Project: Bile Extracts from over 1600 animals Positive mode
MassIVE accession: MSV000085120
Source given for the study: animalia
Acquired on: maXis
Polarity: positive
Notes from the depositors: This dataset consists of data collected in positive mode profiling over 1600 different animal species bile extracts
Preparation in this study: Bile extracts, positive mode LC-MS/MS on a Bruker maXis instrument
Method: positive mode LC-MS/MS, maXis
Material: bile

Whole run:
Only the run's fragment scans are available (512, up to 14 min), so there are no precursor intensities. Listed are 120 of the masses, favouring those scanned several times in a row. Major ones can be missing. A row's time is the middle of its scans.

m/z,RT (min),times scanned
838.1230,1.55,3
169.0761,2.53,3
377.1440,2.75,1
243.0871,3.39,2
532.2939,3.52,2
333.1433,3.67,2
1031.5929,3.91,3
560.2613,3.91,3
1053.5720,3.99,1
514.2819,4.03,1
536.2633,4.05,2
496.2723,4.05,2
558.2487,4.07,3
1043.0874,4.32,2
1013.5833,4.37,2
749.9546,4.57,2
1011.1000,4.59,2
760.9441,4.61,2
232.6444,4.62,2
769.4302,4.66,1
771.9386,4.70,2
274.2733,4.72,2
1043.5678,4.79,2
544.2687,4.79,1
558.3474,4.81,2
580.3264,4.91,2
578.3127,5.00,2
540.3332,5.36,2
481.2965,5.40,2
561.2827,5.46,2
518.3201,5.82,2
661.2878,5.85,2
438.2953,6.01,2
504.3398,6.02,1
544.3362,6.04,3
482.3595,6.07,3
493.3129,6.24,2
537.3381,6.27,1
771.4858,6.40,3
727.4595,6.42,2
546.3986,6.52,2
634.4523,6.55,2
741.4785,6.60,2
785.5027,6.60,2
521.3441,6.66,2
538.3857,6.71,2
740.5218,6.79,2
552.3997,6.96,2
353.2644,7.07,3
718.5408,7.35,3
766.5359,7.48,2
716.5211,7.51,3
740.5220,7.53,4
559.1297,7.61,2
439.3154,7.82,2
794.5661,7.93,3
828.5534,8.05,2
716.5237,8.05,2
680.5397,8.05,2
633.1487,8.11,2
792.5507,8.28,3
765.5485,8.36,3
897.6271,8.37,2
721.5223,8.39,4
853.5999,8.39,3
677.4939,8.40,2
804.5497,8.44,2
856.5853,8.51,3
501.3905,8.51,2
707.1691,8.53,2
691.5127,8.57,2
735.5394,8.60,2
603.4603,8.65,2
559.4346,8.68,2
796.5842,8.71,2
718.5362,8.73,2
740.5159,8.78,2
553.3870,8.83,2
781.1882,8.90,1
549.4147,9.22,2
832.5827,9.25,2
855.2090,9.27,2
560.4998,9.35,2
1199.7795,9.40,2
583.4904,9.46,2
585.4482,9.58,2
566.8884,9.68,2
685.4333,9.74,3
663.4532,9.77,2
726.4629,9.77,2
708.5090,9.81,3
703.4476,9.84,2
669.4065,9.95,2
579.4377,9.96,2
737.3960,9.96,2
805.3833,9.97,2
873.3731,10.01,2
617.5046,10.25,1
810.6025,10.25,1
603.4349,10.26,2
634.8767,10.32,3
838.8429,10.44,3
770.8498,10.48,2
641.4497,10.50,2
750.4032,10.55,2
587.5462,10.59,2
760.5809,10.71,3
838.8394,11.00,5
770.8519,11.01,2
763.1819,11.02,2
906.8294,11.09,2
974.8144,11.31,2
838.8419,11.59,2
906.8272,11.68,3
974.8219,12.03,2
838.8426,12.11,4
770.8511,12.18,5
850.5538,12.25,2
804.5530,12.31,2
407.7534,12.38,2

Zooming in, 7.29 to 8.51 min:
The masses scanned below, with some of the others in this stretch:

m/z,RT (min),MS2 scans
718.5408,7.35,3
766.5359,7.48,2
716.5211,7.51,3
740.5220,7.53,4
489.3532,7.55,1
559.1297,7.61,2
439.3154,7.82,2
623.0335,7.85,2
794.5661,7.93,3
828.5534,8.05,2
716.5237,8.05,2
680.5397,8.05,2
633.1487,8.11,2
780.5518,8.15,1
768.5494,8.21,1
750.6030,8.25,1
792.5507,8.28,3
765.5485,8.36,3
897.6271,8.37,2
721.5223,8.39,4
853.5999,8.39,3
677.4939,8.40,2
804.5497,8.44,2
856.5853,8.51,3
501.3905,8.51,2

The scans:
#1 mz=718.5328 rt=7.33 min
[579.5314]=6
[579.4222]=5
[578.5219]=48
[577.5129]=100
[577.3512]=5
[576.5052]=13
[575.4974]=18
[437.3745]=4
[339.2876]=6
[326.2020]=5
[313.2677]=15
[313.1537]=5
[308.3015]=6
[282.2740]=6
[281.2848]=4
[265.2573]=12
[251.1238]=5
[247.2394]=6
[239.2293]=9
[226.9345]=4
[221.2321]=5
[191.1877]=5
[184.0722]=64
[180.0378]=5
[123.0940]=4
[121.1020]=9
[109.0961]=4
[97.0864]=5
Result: Ion formula C39H77NO8P+; adduct and structure open.
Fragment ions:
579.5314: C37H71O4+
578.5219: C33H73NO4P+
576.5052: C33H71NO4P+
437.3745: C24H54O4P+
339.2876: C21H39O3+
313.1537: C16H26O4P+
281.2848: C19H37O+
247.2394: C18H31+
184.0722: C5H15NO4P+
121.1020: C9H13+

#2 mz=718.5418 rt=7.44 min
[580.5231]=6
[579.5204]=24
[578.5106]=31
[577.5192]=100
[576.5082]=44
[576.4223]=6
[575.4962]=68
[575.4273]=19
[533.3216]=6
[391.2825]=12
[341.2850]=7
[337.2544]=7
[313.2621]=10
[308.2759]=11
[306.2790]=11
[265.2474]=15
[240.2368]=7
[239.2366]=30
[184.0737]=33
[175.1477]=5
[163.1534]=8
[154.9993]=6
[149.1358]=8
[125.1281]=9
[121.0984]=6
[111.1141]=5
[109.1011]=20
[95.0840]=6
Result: Tentative composition C39H77NO8P+.
Fragment ions:
577.5192: C37H69O4+
576.5082: C33H71NO4P+
533.3216: C27H50O8P+
391.2825: C24H39O4+
341.2850: C24H37O+
337.2544: C24H33O+
306.2790: C20H36NO+
239.2366: C16H31O+
175.1477: C13H19+
109.1011: C8H13+
95.0840: C7H11+

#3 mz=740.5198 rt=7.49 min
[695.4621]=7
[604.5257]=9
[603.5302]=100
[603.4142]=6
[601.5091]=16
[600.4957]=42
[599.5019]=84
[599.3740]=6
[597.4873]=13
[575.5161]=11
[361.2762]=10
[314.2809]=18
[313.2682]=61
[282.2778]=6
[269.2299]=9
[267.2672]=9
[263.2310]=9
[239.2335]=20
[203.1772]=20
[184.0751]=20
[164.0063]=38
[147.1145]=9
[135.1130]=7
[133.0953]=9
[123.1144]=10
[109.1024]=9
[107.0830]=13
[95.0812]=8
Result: Ion formula C41H75NO8P+; adduct and structure open.
Fragment ions:
695.4621: C39H68O8P+
600.4957: C38H66NO4+
599.5019: C39H67O4+
599.3740: C32H56O8P+
282.2778: C18H36NO+
267.2672: C18H35O+
203.1772: C15H23+
184.0751: C12H10NO+
109.1024: C8H13+

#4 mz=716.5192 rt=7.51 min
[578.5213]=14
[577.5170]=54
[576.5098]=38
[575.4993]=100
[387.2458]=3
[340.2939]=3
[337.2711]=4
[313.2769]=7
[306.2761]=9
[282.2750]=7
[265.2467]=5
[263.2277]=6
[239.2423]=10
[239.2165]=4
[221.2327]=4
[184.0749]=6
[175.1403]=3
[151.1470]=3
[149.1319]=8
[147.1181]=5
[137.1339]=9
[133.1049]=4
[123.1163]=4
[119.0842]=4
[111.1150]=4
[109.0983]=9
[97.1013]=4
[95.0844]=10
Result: Ion formula C39H75NO8P+; adduct and structure open.
Fragment ions:
577.5170: C37H69O4+
576.5098: C33H71NO4P+
575.4993: C37H67O4+
306.2761: C20H36NO+
184.0749: C12H10NO+
149.1319: C11H17+
147.1181: C11H15+
123.1163: C9H15+
119.0842: C9H11+
95.0844: C7H11+

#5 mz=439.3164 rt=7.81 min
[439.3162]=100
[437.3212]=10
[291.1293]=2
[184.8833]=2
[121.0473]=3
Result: Tentative composition C27H44NaO3+. This ion alone may not settle the call.

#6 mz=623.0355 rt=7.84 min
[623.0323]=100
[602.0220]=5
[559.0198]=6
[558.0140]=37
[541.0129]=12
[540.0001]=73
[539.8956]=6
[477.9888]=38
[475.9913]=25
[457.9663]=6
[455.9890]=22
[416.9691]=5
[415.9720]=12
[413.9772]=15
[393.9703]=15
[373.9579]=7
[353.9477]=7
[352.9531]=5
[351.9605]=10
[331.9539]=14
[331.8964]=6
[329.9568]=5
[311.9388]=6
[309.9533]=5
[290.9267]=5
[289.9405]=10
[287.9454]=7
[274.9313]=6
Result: Candidate ion formulas, none certain: C22H23O17S2+ 0.09.

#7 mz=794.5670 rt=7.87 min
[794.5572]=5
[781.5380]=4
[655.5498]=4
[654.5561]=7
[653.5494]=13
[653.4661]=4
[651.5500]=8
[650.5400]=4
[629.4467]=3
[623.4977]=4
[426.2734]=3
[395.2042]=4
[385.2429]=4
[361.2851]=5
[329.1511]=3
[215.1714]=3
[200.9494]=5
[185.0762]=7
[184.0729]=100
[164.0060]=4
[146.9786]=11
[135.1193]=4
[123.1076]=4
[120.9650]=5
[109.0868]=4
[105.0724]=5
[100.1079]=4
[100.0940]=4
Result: Tentative composition C45H81NO8P+.
Fragment ions:
654.5561: C39H77NO4P+
653.5494: C43H73O4+
184.0729: C5H15NO4P+

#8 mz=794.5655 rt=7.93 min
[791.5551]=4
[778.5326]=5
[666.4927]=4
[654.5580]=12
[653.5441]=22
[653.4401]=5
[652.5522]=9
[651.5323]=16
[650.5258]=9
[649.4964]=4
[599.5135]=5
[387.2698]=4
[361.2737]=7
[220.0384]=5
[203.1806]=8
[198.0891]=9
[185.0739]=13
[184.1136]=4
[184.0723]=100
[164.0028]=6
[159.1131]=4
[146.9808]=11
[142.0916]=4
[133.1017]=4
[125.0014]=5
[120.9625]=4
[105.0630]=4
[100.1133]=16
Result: Ion formula C45H81NO8P+; adduct and structure open.
Fragment ions:
778.5326: C44H77NO8P+
654.5580: C39H77NO4P+
650.5258: C39H73NO4P+
361.2737: C23H37O3+
203.1806: C15H23+
184.1136: C13H14N+
184.0723: C5H15NO4P+
133.1017: C10H13+
100.1133: C6H14N+

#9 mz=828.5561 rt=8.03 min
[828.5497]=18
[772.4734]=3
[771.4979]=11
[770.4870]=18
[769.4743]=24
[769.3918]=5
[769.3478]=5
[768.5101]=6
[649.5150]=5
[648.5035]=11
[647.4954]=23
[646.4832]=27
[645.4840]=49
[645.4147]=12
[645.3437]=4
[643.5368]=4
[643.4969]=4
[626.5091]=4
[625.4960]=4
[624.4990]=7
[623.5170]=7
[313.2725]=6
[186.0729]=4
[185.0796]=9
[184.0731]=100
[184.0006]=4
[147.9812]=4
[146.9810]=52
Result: Tentative composition C46H80NNaO8P+. This scan alone may not settle the call.
Fragment ions:
828.5497: precursor
771.4979: C43H73NaO8P+
769.4743: C43H71NaO8P+
313.2725: C19H37O3+
146.9810: C2H5NaO4P+

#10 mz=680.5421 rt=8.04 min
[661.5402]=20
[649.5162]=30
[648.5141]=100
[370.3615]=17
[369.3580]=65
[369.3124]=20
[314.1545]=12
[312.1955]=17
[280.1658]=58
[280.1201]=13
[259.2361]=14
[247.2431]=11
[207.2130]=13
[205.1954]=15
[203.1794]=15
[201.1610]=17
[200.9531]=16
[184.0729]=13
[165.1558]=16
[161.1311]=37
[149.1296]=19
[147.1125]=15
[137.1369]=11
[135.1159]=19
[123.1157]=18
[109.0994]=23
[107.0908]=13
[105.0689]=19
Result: Mass differences fit CH4O to 648.5141. Candidate ion formulas, none certain: C35H74N3O9+ 0.14.

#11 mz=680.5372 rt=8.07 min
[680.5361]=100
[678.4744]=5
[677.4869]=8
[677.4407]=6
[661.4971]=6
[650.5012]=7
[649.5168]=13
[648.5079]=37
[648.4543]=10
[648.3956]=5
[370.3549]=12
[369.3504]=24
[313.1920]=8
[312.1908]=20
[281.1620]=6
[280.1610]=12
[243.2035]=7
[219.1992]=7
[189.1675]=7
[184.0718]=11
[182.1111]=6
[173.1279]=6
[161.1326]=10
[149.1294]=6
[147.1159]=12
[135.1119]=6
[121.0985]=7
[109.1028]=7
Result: Mass differences fit CH4O to 648.5079. By mass alone: 161.1326 C12H17+.

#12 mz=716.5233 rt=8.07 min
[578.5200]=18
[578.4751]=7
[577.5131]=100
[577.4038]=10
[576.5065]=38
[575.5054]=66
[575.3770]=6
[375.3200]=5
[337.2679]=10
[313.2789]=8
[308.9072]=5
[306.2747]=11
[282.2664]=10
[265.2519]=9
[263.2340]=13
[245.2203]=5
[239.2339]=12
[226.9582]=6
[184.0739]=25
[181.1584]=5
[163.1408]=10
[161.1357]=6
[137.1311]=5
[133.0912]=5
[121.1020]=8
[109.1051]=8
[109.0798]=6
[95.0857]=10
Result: Ion formula C39H75NO8P+; adduct and structure open.
Fragment ions:
578.4751: C35H64NO5+
576.5065: C33H71NO4P+
575.5054: C37H67O4+
265.2519: C18H33O+
263.2340: C18H31O+
181.1584: C12H21O+
137.1311: C10H17+
121.1020: C9H13+
95.0857: C7H11+

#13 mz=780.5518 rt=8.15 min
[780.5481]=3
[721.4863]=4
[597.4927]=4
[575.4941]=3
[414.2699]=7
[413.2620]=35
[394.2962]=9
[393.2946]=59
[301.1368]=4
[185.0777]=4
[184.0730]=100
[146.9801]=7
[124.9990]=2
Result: Likely formula C44H78NO8P ([M+H]+, ion C44H79NO8P+). Likely class: Glycerophospholipids.
Fragment ions:
780.5481: precursor
184.0730: C5H15NO4P+

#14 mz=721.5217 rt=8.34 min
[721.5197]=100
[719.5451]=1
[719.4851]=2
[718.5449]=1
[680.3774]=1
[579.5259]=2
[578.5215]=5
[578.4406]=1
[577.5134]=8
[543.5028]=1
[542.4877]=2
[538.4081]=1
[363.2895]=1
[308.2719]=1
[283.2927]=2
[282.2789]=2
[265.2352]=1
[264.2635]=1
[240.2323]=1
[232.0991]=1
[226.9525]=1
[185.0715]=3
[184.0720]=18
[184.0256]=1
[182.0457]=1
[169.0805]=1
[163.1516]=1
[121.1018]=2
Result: Tentative composition C41H74N2O6P+. This scan alone may not settle the call.
Fragment ions:
721.5197: precursor
282.2789: C18H36NO+
240.2323: C15H30NO+
184.0720: C5H15NO4P+
121.1018: C9H13+

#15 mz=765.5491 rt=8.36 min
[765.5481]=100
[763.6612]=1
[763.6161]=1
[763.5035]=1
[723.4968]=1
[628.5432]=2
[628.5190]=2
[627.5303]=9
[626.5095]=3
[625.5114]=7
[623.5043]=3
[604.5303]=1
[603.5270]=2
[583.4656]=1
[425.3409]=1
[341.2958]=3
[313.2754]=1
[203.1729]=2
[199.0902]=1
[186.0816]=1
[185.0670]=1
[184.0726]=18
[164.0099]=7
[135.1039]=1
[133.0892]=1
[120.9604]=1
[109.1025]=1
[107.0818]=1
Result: Likely formula C43H77N2O7P ([M+H]+, ion C43H78N2O7P+). This scan alone may not settle the call.
Fragment ions:
765.5481: precursor
628.5432: C37H75NO4P+
604.5303: C38H70NO4+
184.0726: C5H15NO4P+
164.0099: C4H7NO4P+
109.1025: C8H13+
107.0818: C3H11N2O2+

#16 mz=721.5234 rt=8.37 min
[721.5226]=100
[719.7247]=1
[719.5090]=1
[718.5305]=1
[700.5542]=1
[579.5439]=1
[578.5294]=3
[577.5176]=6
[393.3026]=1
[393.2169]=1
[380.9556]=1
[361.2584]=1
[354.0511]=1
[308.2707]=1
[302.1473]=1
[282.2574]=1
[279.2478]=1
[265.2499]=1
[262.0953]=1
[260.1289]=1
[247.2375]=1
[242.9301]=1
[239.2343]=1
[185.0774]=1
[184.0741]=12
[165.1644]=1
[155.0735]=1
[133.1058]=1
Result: Tentative composition C41H74N2O6P+. This scan alone may not settle the call.
Fragment ions:
721.5226: precursor
579.5439: C36H71N2O3+
578.5294: C40H68NO+
265.2499: C18H33O+
260.1289: C15H18NO3+
247.2375: C13H31N2O2+
239.2343: C16H31O+
165.1644: C12H21+

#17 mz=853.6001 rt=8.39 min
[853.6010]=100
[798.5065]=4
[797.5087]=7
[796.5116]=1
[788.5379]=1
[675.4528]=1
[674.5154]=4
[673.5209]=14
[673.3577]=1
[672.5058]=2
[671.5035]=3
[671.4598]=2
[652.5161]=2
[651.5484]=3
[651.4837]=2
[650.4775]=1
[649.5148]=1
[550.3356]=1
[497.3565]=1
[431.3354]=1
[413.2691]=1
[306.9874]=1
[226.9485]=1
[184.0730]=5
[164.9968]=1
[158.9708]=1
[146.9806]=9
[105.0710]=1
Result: Tentative composition C47H86N2O9P+.
Fragment ions:
853.6010: precursor
671.4598: C37H68O8P+
650.4775: C34H69NO8P+
184.0730: C5H15NO4P+
105.0710: C8H9+

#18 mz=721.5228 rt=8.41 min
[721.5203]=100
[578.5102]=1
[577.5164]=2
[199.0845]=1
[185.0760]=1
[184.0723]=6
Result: A weak lead: SM 36:6;O2, C41H73N2O6P, [M+H]+. This scan alone may not settle the call.
Fragment ions:
721.5203: precursor
184.0723: C5H15NO4P+

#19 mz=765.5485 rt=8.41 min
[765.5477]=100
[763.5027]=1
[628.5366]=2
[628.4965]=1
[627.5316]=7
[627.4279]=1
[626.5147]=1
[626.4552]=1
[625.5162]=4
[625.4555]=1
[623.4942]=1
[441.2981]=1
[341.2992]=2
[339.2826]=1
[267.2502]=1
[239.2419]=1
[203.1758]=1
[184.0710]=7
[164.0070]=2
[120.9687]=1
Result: Tentative composition C43H78N2O7P+. This scan alone may not settle the call.

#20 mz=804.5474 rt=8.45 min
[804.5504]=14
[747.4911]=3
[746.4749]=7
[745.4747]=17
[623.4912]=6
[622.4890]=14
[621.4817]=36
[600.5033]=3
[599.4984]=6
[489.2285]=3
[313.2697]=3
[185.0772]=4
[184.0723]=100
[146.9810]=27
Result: Ion formula C44H80NNaO8P+; adduct and structure open.
Fragment ions:
804.5504: precursor
746.4749: C40H70NNaO8P+
745.4747: C41H71NaO8P+
146.9810: C2H5NaO4P+

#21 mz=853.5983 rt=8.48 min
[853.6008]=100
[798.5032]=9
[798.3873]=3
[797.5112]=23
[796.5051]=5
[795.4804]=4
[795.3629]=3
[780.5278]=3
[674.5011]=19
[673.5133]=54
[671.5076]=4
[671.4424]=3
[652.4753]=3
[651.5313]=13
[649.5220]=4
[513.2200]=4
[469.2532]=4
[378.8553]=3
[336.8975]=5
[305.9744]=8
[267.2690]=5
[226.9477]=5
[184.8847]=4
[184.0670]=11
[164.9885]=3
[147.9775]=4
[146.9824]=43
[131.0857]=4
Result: Tentative composition C47H86N2O9P+.
Fragment ions:
853.6008: precursor
671.4424: C35H64N2O8P+
513.2200: C25H38O9P+
267.2690: C18H35O+
146.9824: C4H4O4P+
131.0857: C10H11+

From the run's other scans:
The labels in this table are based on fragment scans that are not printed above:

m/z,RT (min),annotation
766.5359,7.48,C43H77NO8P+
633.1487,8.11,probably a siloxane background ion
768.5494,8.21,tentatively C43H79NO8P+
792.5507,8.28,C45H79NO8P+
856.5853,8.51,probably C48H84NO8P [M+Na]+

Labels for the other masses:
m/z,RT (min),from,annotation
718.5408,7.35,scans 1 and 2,C39H77NO8P+
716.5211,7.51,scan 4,C39H75NO8P+
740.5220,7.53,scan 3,C41H75NO8P+
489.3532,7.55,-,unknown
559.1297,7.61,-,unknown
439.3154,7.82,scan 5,tentatively C27H44NaO3+
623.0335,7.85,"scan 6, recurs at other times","unknown (perhaps background, or a peak's tail)"
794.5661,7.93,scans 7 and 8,tentatively C45H81NO8P+
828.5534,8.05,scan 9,tentatively C46H80NNaO8P+
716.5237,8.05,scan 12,C39H75NO8P+
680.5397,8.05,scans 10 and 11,unknown
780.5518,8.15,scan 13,probably C44H78NO8P [M+H]+
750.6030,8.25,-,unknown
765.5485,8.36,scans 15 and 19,probably C43H77N2O7P [M+H]+
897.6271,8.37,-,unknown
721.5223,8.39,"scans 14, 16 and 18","tentatively SM 36:6;O2, C41H73N2O6P [M+H]+"
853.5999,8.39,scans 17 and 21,tentatively C47H86N2O9P+
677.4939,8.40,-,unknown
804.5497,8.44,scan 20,C44H80NNaO8P+
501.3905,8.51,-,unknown